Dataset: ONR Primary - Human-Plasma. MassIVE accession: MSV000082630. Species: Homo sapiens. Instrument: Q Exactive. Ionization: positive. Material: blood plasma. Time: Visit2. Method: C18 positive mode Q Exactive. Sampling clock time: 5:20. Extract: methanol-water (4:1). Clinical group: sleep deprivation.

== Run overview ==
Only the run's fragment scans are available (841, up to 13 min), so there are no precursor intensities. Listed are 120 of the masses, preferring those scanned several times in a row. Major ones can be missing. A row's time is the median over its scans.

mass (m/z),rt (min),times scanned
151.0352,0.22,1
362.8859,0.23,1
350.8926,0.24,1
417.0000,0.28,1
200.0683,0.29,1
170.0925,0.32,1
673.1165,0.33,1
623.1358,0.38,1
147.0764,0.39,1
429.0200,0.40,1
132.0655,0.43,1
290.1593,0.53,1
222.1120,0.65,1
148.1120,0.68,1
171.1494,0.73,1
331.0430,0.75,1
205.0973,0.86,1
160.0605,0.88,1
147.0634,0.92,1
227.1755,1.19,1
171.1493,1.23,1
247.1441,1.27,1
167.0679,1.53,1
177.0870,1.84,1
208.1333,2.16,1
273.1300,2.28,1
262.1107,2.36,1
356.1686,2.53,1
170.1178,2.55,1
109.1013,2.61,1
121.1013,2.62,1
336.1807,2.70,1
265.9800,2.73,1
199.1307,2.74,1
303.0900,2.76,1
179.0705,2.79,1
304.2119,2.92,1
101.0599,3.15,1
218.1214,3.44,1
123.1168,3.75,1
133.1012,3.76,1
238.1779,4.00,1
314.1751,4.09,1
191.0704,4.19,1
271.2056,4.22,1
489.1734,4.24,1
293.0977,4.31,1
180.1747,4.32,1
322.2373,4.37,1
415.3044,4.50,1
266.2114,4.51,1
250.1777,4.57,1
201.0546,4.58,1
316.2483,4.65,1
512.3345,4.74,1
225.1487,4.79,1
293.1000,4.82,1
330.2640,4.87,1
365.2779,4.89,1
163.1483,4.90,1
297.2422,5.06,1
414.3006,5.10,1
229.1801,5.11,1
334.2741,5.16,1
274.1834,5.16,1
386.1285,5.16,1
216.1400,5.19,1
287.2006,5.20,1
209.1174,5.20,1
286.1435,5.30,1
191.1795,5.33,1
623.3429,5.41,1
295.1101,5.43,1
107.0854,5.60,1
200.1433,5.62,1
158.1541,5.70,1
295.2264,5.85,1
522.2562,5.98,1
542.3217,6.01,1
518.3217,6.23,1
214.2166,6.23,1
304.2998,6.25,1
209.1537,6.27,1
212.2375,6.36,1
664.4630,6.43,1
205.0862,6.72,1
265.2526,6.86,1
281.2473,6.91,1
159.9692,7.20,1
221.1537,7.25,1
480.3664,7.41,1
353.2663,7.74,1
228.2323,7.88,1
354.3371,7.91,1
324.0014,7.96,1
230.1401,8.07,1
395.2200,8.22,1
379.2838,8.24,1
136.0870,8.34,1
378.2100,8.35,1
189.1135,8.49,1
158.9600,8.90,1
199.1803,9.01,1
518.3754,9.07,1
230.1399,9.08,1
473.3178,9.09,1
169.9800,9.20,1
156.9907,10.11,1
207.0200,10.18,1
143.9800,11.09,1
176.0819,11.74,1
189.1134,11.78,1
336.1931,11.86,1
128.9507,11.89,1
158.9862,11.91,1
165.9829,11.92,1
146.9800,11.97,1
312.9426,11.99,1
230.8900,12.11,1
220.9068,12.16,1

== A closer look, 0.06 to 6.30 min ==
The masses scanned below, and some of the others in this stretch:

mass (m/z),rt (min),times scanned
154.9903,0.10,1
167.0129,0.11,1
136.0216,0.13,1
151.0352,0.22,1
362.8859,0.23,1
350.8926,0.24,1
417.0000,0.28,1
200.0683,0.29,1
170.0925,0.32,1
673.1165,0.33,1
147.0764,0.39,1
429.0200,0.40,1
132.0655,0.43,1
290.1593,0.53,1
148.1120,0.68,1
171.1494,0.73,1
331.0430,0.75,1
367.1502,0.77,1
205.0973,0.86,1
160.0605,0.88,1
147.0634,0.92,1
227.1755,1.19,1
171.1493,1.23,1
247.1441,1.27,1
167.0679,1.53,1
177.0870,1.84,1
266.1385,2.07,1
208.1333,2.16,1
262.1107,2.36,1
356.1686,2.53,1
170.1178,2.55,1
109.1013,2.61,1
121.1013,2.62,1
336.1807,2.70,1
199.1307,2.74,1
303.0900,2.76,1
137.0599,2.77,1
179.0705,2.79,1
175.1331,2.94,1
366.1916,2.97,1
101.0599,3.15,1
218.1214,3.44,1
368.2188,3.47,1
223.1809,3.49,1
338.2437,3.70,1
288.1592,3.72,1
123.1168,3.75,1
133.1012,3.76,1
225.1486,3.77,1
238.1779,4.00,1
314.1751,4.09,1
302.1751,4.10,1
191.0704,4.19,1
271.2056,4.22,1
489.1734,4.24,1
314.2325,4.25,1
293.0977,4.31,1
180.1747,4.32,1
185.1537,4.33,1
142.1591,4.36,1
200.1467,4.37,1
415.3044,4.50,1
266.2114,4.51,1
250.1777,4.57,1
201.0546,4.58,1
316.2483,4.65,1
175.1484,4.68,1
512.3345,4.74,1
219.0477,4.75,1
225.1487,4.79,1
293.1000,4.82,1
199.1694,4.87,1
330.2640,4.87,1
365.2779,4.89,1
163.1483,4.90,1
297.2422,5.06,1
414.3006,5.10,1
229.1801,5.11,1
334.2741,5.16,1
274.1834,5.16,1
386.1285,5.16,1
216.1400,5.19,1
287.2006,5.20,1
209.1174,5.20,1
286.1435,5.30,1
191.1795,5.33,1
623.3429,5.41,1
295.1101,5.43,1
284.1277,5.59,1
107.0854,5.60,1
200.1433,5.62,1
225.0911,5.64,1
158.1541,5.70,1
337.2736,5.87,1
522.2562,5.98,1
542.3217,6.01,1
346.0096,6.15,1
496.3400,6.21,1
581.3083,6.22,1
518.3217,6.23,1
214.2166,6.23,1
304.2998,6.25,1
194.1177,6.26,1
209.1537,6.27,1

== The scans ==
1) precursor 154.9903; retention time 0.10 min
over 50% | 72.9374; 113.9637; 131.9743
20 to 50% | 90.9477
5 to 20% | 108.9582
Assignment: Likely inorganic or metal-containing ion. Estimated probability 0.80.

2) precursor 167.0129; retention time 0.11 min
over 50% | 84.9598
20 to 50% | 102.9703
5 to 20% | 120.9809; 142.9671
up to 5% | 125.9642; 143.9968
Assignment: Likely inorganic or metal-containing ion. Estimated probability 0.80.

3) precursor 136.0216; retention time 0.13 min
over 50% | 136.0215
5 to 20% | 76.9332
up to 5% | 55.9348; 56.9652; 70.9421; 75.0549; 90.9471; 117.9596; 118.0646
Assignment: Likely inorganic or metal-containing ion. Estimated probability 0.80.

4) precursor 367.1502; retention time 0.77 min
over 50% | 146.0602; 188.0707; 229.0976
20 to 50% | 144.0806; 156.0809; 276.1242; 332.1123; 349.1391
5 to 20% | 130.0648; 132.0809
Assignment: [M+H]+ of C17H22N2O7; probably 1-beta-D-Glucopyranosyl-L-tryptophan, NC(Cc1cn(C2OC(CO)C(O)C(O)C2O)c2ccccc12)C(=O)O or a near isomer. Estimated probability 0.85.
Annotated peaks:
- 130.0648: C9H8N+
- 132.0809: C9H10N+
- 144.0806: C10H10N+
- 146.0602: C9H8NO+
- 156.0809: C11H10N+
- 188.0707: C11H10NO2+ (C6H13NO5 lost)
- 229.0976: C13H13N2O2+ (C4H10O5 lost)
- 332.1123: C17H18NO6+ (H2O + NH3 lost)
- 349.1391: C17H21N2O6+ (H2O lost)

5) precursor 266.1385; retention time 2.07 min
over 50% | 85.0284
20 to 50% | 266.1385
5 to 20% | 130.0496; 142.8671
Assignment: Best ion formula, uncertain: C14H20NO4+. Estimated probability 0.83.
Annotated peaks:
- 85.0284: C4H5O2+ (C10H15NO2 lost)
- 130.0496: C5H8NO3+ (C9H12O lost)
- 266.1385: C14H20NO4+ (precursor)

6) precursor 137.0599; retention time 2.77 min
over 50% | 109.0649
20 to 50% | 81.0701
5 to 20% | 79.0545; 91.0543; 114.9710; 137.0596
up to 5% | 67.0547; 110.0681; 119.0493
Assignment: Ion formula C8H9O2+; adduct and structure open. Estimated probability 1.00.
Annotated peaks:
- 79.0545: C6H7+ (C2H2O2 lost)
- 81.0701: C6H9+ (C2O2 lost)
- 91.0543: C7H7+ (CH2O2 lost)
- 109.0649: C7H9O+ (CO lost)
- 137.0596: C8H9O2+ (precursor)

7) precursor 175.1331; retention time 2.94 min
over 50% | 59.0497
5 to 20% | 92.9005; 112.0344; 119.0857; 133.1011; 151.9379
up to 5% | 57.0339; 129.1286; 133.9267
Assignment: Ion C9H19O3+, likely [M+H]+ of C9H18O3; structure open. Estimated probability 0.97.
Chance of each structure for C9H18O3 [M+H]+:
- 2,4,6-Triethyl-1,3,5-trioxane, CCC1OC(CC)OC(CC)O1: 36%
- something else: 64%
Annotated peaks:
- 59.0497: C3H7O+ (C6H12O2 lost)

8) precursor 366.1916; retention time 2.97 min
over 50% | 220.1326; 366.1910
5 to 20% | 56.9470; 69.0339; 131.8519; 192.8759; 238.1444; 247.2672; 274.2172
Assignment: Ion formula C19H28NO6+; adduct and structure open. Estimated probability 0.90.
Annotated peaks:
- 69.0339: C4H5O+
- 220.1326: C13H18NO2+ (C6H10O4 lost)
- 238.1444: C13H20NO3+ (C6H8O3 lost)
- 366.1910: C19H28NO6+ (precursor)

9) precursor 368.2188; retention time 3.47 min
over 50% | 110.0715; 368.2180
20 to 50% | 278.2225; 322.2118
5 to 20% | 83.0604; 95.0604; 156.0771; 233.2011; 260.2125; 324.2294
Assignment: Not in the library, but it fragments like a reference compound (CCCCCCCC(C)NC(Cc1cnc[nH]1)C(=O)O) offset by +86.0004 = +C3H2O3. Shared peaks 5, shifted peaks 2. That gives C18H29N3O5 ([M+H]+). Treat the relationship as a lead only.
Annotated peaks:
- 83.0604: C4H7N2+
- 95.0604: C5H7N2+
- 110.0715: C5H8N3+
- 156.0771: C6H10N3O2+
- 322.2118: C17H28N3O3+ (CH2O2 lost)
- 368.2180: C18H30N3O5+ (precursor)

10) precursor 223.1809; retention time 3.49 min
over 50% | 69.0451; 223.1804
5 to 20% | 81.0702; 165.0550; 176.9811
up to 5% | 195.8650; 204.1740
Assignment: Ion C13H23N2O+, likely [M+H]+ of C13H22N2O; structure open. Estimated probability 0.96.
Chance of each structure for C13H22N2O [M+H]+:
- 1-imidazol-1-yldecan-1-one, CCCCCCCCCC(=O)n1ccnc1: 9%
- 5-imidazol-1-yl-5-methyl-2-propan-2-ylcyclohexan-1-ol, CC(C)C1CCC(C)(n2ccnc2)CC1O: 4%
- something else: 87%
Annotated peaks:
- 69.0451: C3H5N2+ (C10H18O lost)
- 81.0702: C6H9+ (C7H14N2O lost)
- 223.1804: C13H23N2O+ (precursor)

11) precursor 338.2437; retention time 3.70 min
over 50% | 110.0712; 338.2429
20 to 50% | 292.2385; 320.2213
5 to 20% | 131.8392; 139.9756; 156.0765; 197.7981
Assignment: Ion C18H32N3O3+, likely [M+H]+ of C18H31N3O3; structure open. Estimated probability 0.96. Likely class: Carboxylic acids and derivatives.
Chance of each structure for C18H31N3O3 [M+H]+:
- 2-(dodecanoylamino)-3-(1H-imidazol-5-yl)propanoic acid, CCCCCCCCCCCC(=O)NC(Cc1cnc[nH]1)C(=O)O: 26%
- something else: 74%
Annotated peaks:
- 110.0712: C5H8N3+
- 156.0765: C6H10N3O2+ (C12H22O lost)
- 292.2385: C17H30N3O+ (CH2O2 lost)
- 338.2429: C18H32N3O3+ (precursor)

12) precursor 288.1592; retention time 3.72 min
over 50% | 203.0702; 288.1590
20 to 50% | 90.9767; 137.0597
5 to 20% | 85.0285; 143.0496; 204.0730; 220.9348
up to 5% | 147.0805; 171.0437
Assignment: Ion formula C17H22NO3+; adduct and structure open. Estimated probability 1.00. Likely class: Phenols.
Annotated peaks:
- 85.0285: C4H5O2+
- 137.0597: C8H9O2+ (C9H13NO lost)
- 143.0496: C10H7O+ (C7H15NO2 lost)
- 147.0805: C10H11O+ (C7H11NO2 lost)
- 171.0437: C11H7O2+ (C6H15NO lost)
- 203.0702: C12H11O3+ (C5H11N lost)
- 288.1590: C17H22NO3+ (precursor)

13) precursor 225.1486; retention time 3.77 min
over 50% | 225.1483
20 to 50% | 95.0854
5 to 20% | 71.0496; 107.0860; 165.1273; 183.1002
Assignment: Ion formula C13H21O3+; adduct and structure open. Estimated probability 0.99.
Chance of each structure:
- COC1(C)CCC2C(C)CCCC2(C=O)OO1 as [M+H-H2O]+: 7%
- CC(=O)OC12CC3CCC1C(O)(C3)C(C)C2 as [M+H]+: 5%
- (5,5,8-trimethyl-7-oxo-2-bicyclo[2.2.2]octanyl) acetate, CC(=O)OC1CC2C(C)C(=O)C1CC2(C)C as [M+H]+: 5%
- something else: 83%
Annotated peaks:
- 71.0496: C4H7O+ (C9H14O2 lost)
- 95.0854: C7H11+ (C6H10O3 lost)
- 107.0860: C8H11+ (C5H10O3 lost)
- 165.1273: C11H17O+ (C2H4O2 lost)
- 225.1483: C13H21O3+ (precursor)

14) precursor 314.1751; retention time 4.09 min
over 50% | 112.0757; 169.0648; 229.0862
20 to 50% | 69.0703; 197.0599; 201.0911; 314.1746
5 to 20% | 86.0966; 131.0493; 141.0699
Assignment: Ion formula C19H24NO3+; adduct and structure open. Estimated probability 1.00. Likely class: Phenols.
Annotated peaks:
- 69.0703: C5H9+
- 86.0966: C5H12N+
- 112.0757: C6H10NO+
- 131.0493: C9H7O+ (C10H17NO2 lost)
- 141.0699: C11H9+ (C8H15NO3 lost)
- 169.0648: C12H9O+ (C7H15NO2 lost)
- 197.0599: C13H9O2+ (C6H15NO lost)
- 201.0911: C13H13O2+ (C6H11NO lost)
- 229.0862: C14H13O3+ (C5H11N lost)
- 314.1746: C19H24NO3+ (precursor)

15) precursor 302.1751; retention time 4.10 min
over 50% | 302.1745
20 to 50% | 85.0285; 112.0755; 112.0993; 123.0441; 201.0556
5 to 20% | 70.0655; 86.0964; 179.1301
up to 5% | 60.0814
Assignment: Best ion formula, uncertain: C18H24NO3+. Estimated probability 0.67.
Chance of each structure for C18H23NO3 [M+H]+:
- O=C(C=CC=CCCc1ccc(O)c(O)c1)N1CCCCC1 (in silico): 16%
- something else: 84%
Annotated peaks:
- 60.0814: C3H10N+
- 70.0655: C4H8N+
- 85.0285: C4H5O2+
- 86.0964: C5H12N+
- 112.0755: C6H10NO+ (C12H14O2 lost)
- 123.0441: C7H7O2+ (C11H17NO lost)
- 179.1301: C11H17NO+•
- 302.1745: C18H24NO3+ (precursor)

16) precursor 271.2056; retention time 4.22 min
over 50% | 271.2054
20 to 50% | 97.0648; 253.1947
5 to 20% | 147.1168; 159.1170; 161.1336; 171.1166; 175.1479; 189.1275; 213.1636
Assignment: Ion formula C19H27O+; adduct and structure open. Estimated probability 1.00. Likely class: Steroids and steroid derivatives.
Annotated peaks:
- 97.0648: C6H9O+ (C13H18 lost)
- 147.1168: C11H15+ (C8H12O lost)
- 159.1170: C12H15+ (C7H12O lost)
- 171.1166: C13H15+ (C6H12O lost)
- 175.1479: C13H19+ (C6H8O lost)
- 189.1275: C13H17O+ (C6H10 lost)
- 213.1636: C16H21+ (C3H6O lost)
- 253.1947: C19H25+ (H2O lost)
- 271.2054: C19H27O+ (precursor)

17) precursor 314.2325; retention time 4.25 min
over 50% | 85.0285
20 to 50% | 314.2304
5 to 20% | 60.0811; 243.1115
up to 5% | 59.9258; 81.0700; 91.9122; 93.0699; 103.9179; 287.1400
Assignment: Ion formula C17H32NO4+; adduct and structure open. Estimated probability 1.00. Likely class: Fatty Acyls.
Annotated peaks:
- 60.0811: C3H10N+
- 81.0700: C6H9+
- 85.0285: C4H5O2+
- 93.0699: C7H9+
- 314.2304: C17H32NO4+ (precursor)

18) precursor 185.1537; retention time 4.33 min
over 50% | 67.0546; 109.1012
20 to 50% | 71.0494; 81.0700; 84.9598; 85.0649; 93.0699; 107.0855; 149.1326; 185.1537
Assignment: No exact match. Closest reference: 3-hydroxy-4-decenoic acid, CCCCCC=CC(O)CC(=O)O ([M+H-H2O]+ 169.1223), shifted by +16.0313 (+CH4). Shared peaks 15, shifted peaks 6. That gives C11H21O2+. The scaffold is a hypothesis.
Annotated peaks:
- 67.0546: C5H7+ (C6H14O2 lost)
- 71.0494: C4H7O+ (C7H14O lost)
- 81.0700: C6H9+ (C5H12O2 lost)
- 85.0649: C5H9O+ (C6H12O lost)
- 93.0699: C7H9+
- 107.0855: C8H11+
- 109.1012: C8H13+ (C3H8O2 lost)
- 149.1326: C11H17+ (2 H2O lost)
- 185.1537: C11H21O2+ (precursor)

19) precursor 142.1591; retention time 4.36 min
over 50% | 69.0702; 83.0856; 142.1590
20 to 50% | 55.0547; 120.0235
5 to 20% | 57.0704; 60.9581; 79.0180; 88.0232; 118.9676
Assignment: Ion formula C9H20N+; adduct and structure open. Estimated probability 1.00.
Annotated peaks:
- 55.0547: C4H7+ (C5H13N lost)
- 57.0704: C4H9+ (C5H11N lost)
- 69.0702: C5H9+ (C4H11N lost)
- 83.0856: C6H11+ (C3H9N lost)
- 142.1590: C9H20N+ (precursor)

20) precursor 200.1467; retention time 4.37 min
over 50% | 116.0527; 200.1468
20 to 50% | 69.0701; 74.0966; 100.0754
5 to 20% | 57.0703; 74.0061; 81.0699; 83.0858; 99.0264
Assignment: Ion formula C11H22NS+; adduct and structure open. Estimated probability 0.99.
Chance of each structure for C11H21NS [M+H]+:
- S=C1CCCCCCCCCCN1 (in silico): 6%
- 1-isothiocyanatodecane, CCCCCCCCCCN=C=S: 5%
- something else: 89%
Annotated peaks:
- 57.0703: C4H9+ (C7H13NS lost)
- 69.0701: C5H9+ (C6H13NS lost)
- 74.0061: C2H4NS+ (C9H18 lost)
- 74.0966: C4H12N+ (C7H10S lost)
- 81.0699: C6H9+ (C5H13NS lost)
- 83.0858: C6H11+ (C5H11NS lost)
- 99.0264: C5H7S+ (C6H15N lost)
- 116.0527: C5H10NS+ (C6H12 lost)
- 200.1468: C11H22NS+ (precursor)

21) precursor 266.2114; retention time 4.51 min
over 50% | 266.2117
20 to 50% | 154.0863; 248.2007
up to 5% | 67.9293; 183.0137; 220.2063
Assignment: Ion formula C16H28NO2+; adduct and structure open. Estimated probability 1.00.
Annotated peaks:
- 154.0863: C8H12NO2+ (C8H16 lost)
- 220.2063: C15H26N+ (CH2O2 lost)
- 248.2007: C16H26NO+ (H2O lost)
- 266.2117: C16H28NO2+ (precursor)

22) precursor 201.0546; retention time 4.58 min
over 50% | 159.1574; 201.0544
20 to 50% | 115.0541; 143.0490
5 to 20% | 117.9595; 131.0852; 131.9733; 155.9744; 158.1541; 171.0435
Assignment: Ion formula C12H9O3+; adduct and structure open. A better scan would help confirm this.

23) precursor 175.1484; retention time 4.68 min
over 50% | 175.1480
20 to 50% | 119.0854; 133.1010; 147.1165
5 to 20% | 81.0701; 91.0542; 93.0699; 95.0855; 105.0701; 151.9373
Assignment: Ion formula C13H19+; adduct and structure open. Estimated probability 1.00.
Annotated peaks:
- 81.0701: C6H9+ (C7H10 lost)
- 91.0542: C7H7+ (C6H12 lost)
- 93.0699: C7H9+ (C6H10 lost)
- 95.0855: C7H11+ (C6H8 lost)
- 105.0701: C8H9+ (C5H10 lost)
- 119.0854: C9H11+ (C4H8 lost)
- 133.1010: C10H13+ (C3H6 lost)
- 147.1165: C11H15+ (C2H4 lost)
- 175.1480: C13H19+ (precursor)

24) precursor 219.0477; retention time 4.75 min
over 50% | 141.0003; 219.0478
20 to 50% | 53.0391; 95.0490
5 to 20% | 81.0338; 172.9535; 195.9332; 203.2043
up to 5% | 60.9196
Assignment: Ion formula C12H11O2S+; adduct and structure open. Estimated probability 0.99. Likely class: Benzene and substituted derivatives.
Annotated peaks:
- 53.0391: C4H5+ (C8H6O2S lost)
- 81.0338: C5H5O+ (C7H6OS lost)
- 95.0490: C6H7O+ (C6H4OS lost)
- 141.0003: C6H5O2S+ (C6H6 lost)
- 219.0478: C12H11O2S+ (precursor)

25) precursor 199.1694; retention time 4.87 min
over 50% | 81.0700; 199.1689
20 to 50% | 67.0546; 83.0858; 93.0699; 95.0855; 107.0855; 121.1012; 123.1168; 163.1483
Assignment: Ion formula C12H23O2+; adduct and structure open. Estimated probability 1.00.
Annotated peaks:
- 67.0546: C5H7+ (C7H16O2 lost)
- 81.0700: C6H9+ (C6H14O2 lost)
- 83.0858: C6H11+ (C6H12O2 lost)
- 93.0699: C7H9+
- 95.0855: C7H11+ (C5H12O2 lost)
- 107.0855: C8H11+
- 121.1012: C9H13+
- 123.1168: C9H15+ (C3H8O2 lost)
- 163.1483: C12H19+ (2 H2O lost)
- 199.1689: C12H23O2+ (precursor)

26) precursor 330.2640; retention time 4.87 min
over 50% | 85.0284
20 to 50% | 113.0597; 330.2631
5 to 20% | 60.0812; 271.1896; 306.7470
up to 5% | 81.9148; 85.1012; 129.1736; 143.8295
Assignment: Level 3: CAR 11:0 | C18H35NO4 | [M+H]+. The spectrum gives chain length, not branching or attachment site.
Annotated peaks:
- 60.0812: C3H10N+
- 85.0284: C4H5O2+
- 85.1012: C6H13+
- 113.0597: C6H9O2+
- 271.1896: C15H27O4+ (C3H9N lost)
- 330.2631: C18H36NO4+ (precursor)

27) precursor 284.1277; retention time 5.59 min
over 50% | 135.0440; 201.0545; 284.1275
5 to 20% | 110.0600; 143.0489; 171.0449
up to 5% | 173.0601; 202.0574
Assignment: Level 3: related to the [M+H]+ ion of Piperine, O=C(C=CC=Cc1ccc2c(c1)OCO2)N1CCCCC1, with -H2 (-2.0157 Da). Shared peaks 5, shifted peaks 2. Likely C17H17NO3, observed as [M+H]+. The scaffold is a hypothesis.
Annotated peaks:
- 110.0600: C6H8NO+ (C11H10O2 lost)
- 135.0440: C8H7O2+ (C9H11NO lost)
- 143.0489: C10H7O+ (C7H11NO2 lost)
- 171.0449: C11H7O2+ (C6H11NO lost)
- 173.0601: C11H9O2+ (C6H9NO lost)
- 201.0545: C12H9O3+ (C5H9N lost)
- 284.1275: C17H18NO3+ (precursor)

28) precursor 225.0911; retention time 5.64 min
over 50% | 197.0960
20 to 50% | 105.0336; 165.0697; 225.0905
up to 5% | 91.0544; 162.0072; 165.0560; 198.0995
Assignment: Ion formula C15H13O2+; adduct and structure open. Estimated probability 1.00.
Annotated peaks:
- 105.0336: C7H5O+ (C8H8O lost)
- 165.0697: C13H9+ (C2H4O2 lost)
- 197.0960: C14H13O+ (CO lost)
- 225.0905: C15H13O2+ (precursor)

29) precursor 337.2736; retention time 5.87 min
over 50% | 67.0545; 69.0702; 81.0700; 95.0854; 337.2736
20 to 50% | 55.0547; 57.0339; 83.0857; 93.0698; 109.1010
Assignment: Ion formula C21H37O3+; adduct and structure open. Estimated probability 1.00.
Annotated peaks:
- 55.0547: C4H7+
- 57.0339: C3H5O+
- 67.0545: C5H7+
- 69.0702: C5H9+
- 81.0700: C6H9+
- 83.0857: C6H11+
- 93.0698: C7H9+
- 95.0854: C7H11+
- 109.1010: C8H13+
- 337.2736: C21H37O3+ (precursor)

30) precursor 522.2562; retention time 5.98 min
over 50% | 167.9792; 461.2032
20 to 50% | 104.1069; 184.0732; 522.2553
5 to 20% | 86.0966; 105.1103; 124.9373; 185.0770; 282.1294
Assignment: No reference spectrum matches. Formula: undetermined. Small ions: 104.1069 C5H14NO+, 86.0966 C5H12N+. Often a marker: 104.1069 (choline); isomers are possible.

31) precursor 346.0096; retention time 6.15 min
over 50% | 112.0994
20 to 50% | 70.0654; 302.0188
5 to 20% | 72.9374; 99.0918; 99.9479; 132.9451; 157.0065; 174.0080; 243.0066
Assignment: Likely iron adduct ion: FeC10H14N2O8+. Estimated probability 0.67.

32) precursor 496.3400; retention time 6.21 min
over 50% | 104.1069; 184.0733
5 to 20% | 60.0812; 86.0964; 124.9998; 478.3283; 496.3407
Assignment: Fragments are those of a lysophosphatidylcholine. Mass fits LPC 16:0, C24H50NO7P, as [M+H]+.
Annotated peaks:
- 60.0812: C3H10N+
- 86.0964: C5H12N+
- 104.1069: C5H14NO+
- 124.9998: C2H6O4P+
- 184.0733: C5H15NO4P+
- 478.3283: C24H49NO6P+ (H2O lost)
- 496.3407: C24H51NO7P+ (precursor)

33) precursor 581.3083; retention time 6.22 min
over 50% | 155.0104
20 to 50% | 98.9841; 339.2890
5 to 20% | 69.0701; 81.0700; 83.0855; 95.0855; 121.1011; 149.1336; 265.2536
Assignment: A weak lead: LPI 18:1, C27H51O12P, [M+H-H2O]+. Estimated probability 0.54.
Annotated peaks:
- 69.0701: C5H9+
- 81.0700: C6H9+
- 83.0855: C6H11+
- 95.0855: C7H11+
- 98.9841: H4O4P+
- 121.1011: C9H13+
- 155.0104: C3H8O5P+
- 339.2890: C21H39O3+

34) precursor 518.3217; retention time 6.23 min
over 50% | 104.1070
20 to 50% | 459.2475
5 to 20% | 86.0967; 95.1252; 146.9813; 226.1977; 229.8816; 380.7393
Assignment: Elutes with scan 32, and the two masses fit one molecule, C24H50NO7P, as [M+H]+ there and [M+Na]+ here. Probably LPC 16:0, C24H50NO7P, as [M+Na]+. Estimated probability 0.72.
Annotated peaks:
- 86.0967: C5H12N+
- 104.1070: C5H14NO+
- 146.9813: C2H5NaO4P+
- 459.2475: C21H41NaO7P+ (C3H9N lost)

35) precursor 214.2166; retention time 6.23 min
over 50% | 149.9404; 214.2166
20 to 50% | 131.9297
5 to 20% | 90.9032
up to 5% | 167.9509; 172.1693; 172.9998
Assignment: Likely inorganic or metal-containing ion. Estimated probability 0.80.

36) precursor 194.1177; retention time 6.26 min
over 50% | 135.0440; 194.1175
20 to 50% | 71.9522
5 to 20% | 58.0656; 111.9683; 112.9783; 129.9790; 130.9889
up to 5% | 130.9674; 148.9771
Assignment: Ion C11H16NO2+, likely [M]+ of C11H16NO2; structure open. Estimated probability 0.81.
Chance of each structure for C11H16NO2 [M]+:
- (4-carboxyphenyl)methyl-trimethylazanium, C[N+](C)(C)Cc1ccc(C(=O)O)cc1: 48%
- (3-carboxyphenyl)methyl-trimethylazanium, C[N+](C)(C)Cc1cccc(C(=O)O)c1: 3%
- something else: 49%
Annotated peaks:
- 58.0656: C3H8N+ (C8H8O2 lost)
- 135.0440: C8H7O2+ (C3H9N lost)
- 194.1175: C11H16NO2+ (precursor)

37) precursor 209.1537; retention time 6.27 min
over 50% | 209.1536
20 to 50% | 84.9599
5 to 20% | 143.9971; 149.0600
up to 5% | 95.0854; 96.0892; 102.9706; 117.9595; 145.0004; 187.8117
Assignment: Ion formula C13H21O2+; adduct and structure open. A better scan would help confirm this.

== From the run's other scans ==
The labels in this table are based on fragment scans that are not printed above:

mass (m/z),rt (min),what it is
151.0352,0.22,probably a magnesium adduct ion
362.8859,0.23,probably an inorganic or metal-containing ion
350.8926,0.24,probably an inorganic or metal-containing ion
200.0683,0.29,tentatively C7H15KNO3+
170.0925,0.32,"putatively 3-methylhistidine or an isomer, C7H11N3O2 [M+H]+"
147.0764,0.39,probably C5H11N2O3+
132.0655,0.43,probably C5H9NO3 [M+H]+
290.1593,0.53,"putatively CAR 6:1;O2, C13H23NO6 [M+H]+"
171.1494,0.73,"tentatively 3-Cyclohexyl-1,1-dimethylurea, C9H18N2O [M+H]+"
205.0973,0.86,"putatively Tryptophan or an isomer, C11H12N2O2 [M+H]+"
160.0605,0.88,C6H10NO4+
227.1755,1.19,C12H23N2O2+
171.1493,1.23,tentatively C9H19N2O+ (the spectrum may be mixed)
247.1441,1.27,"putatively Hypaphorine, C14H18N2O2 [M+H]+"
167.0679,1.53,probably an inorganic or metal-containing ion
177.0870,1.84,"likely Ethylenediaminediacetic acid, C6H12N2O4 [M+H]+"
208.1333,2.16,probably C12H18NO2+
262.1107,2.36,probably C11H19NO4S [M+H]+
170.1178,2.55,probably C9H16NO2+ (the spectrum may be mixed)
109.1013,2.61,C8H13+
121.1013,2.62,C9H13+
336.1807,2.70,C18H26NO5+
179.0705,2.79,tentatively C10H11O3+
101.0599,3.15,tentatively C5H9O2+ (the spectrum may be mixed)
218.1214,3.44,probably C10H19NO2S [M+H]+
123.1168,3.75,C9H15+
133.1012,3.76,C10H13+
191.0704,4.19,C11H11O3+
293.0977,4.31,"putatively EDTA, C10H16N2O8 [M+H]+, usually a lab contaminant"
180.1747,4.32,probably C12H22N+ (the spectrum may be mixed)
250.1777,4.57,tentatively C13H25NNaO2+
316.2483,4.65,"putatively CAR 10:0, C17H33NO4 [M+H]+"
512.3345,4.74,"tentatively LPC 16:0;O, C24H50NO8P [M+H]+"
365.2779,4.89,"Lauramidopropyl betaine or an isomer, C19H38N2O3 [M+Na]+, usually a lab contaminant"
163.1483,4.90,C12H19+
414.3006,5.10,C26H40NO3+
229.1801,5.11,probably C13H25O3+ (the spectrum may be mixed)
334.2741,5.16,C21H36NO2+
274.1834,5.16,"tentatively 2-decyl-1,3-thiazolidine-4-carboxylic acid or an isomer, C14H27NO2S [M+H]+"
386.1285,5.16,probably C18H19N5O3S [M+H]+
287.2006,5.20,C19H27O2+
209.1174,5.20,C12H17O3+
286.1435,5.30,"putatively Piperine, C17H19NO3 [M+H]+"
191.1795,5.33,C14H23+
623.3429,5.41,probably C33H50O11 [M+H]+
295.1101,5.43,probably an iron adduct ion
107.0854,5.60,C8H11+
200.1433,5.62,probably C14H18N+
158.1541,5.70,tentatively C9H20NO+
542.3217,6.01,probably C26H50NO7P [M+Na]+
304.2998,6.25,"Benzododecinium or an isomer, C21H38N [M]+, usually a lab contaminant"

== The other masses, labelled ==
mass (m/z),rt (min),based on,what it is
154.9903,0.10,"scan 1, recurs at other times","probably an inorganic or metal-containing ion (perhaps background, or a peak's tail)"
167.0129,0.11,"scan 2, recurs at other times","probably an inorganic or metal-containing ion (perhaps background, or a peak's tail)"
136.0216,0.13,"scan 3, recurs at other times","probably an inorganic or metal-containing ion (perhaps background, or a peak's tail)"
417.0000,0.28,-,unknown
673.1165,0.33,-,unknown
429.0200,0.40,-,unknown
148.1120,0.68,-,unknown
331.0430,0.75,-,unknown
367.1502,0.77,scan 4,"likely 1-beta-D-Glucopyranosyl-L-tryptophan or an isomer, C17H22N2O7 [M+H]+"
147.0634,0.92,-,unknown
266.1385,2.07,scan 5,tentatively C14H20NO4+
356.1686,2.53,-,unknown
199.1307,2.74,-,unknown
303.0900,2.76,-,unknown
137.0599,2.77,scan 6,C8H9O2+
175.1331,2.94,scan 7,probably C9H18O3 [M+H]+
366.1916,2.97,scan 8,C19H28NO6+
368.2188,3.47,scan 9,probably C18H29N3O5 [M+H]+
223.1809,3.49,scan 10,probably C13H22N2O [M+H]+
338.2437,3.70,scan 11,probably C18H31N3O3 [M+H]+
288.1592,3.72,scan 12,C17H22NO3+
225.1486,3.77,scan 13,C13H21O3+
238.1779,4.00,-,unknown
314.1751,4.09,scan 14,C19H24NO3+
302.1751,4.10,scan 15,tentatively C18H24NO3+
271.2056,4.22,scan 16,C19H27O+
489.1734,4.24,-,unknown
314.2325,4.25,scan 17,C17H32NO4+
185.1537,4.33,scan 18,C11H21O2+
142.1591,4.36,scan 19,C9H20N+
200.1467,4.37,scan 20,C11H22NS+
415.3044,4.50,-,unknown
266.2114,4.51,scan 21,C16H28NO2+
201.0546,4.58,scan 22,probably C12H9O3+
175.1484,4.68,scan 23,C13H19+
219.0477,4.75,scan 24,C12H11O2S+
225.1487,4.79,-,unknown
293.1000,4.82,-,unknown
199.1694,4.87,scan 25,C12H23O2+
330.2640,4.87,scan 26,"CAR 11:0, C18H35NO4 [M+H]+"
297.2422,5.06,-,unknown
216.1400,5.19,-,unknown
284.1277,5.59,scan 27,probably C17H17NO3 [M+H]+
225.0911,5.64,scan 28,C15H13O2+
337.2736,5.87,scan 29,C21H37O3+
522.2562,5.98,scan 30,unknown
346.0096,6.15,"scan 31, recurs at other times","probably an iron adduct ion (perhaps background, or a peak's tail)"
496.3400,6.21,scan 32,"LPC 16:0, C24H50NO7P [M+H]+"
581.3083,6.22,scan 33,"tentatively LPI 18:1, C27H51O12P [M+H-H2O]+"
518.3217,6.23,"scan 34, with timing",probably [M+Na]+ of the molecule that gives 496.3400 (LPC 16:0)
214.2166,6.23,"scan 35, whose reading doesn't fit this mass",unknown
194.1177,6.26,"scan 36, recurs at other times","probably C11H16NO2 [M]+ (perhaps background, or a peak's tail)"
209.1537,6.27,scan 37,probably C13H21O2+

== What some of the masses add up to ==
- At 6.21 min, 2 masses probably come from one molecule, LPC 16:0 (C24H50NO7P): 496.3400 [M+H]+ and 518.3217 [M+Na]+.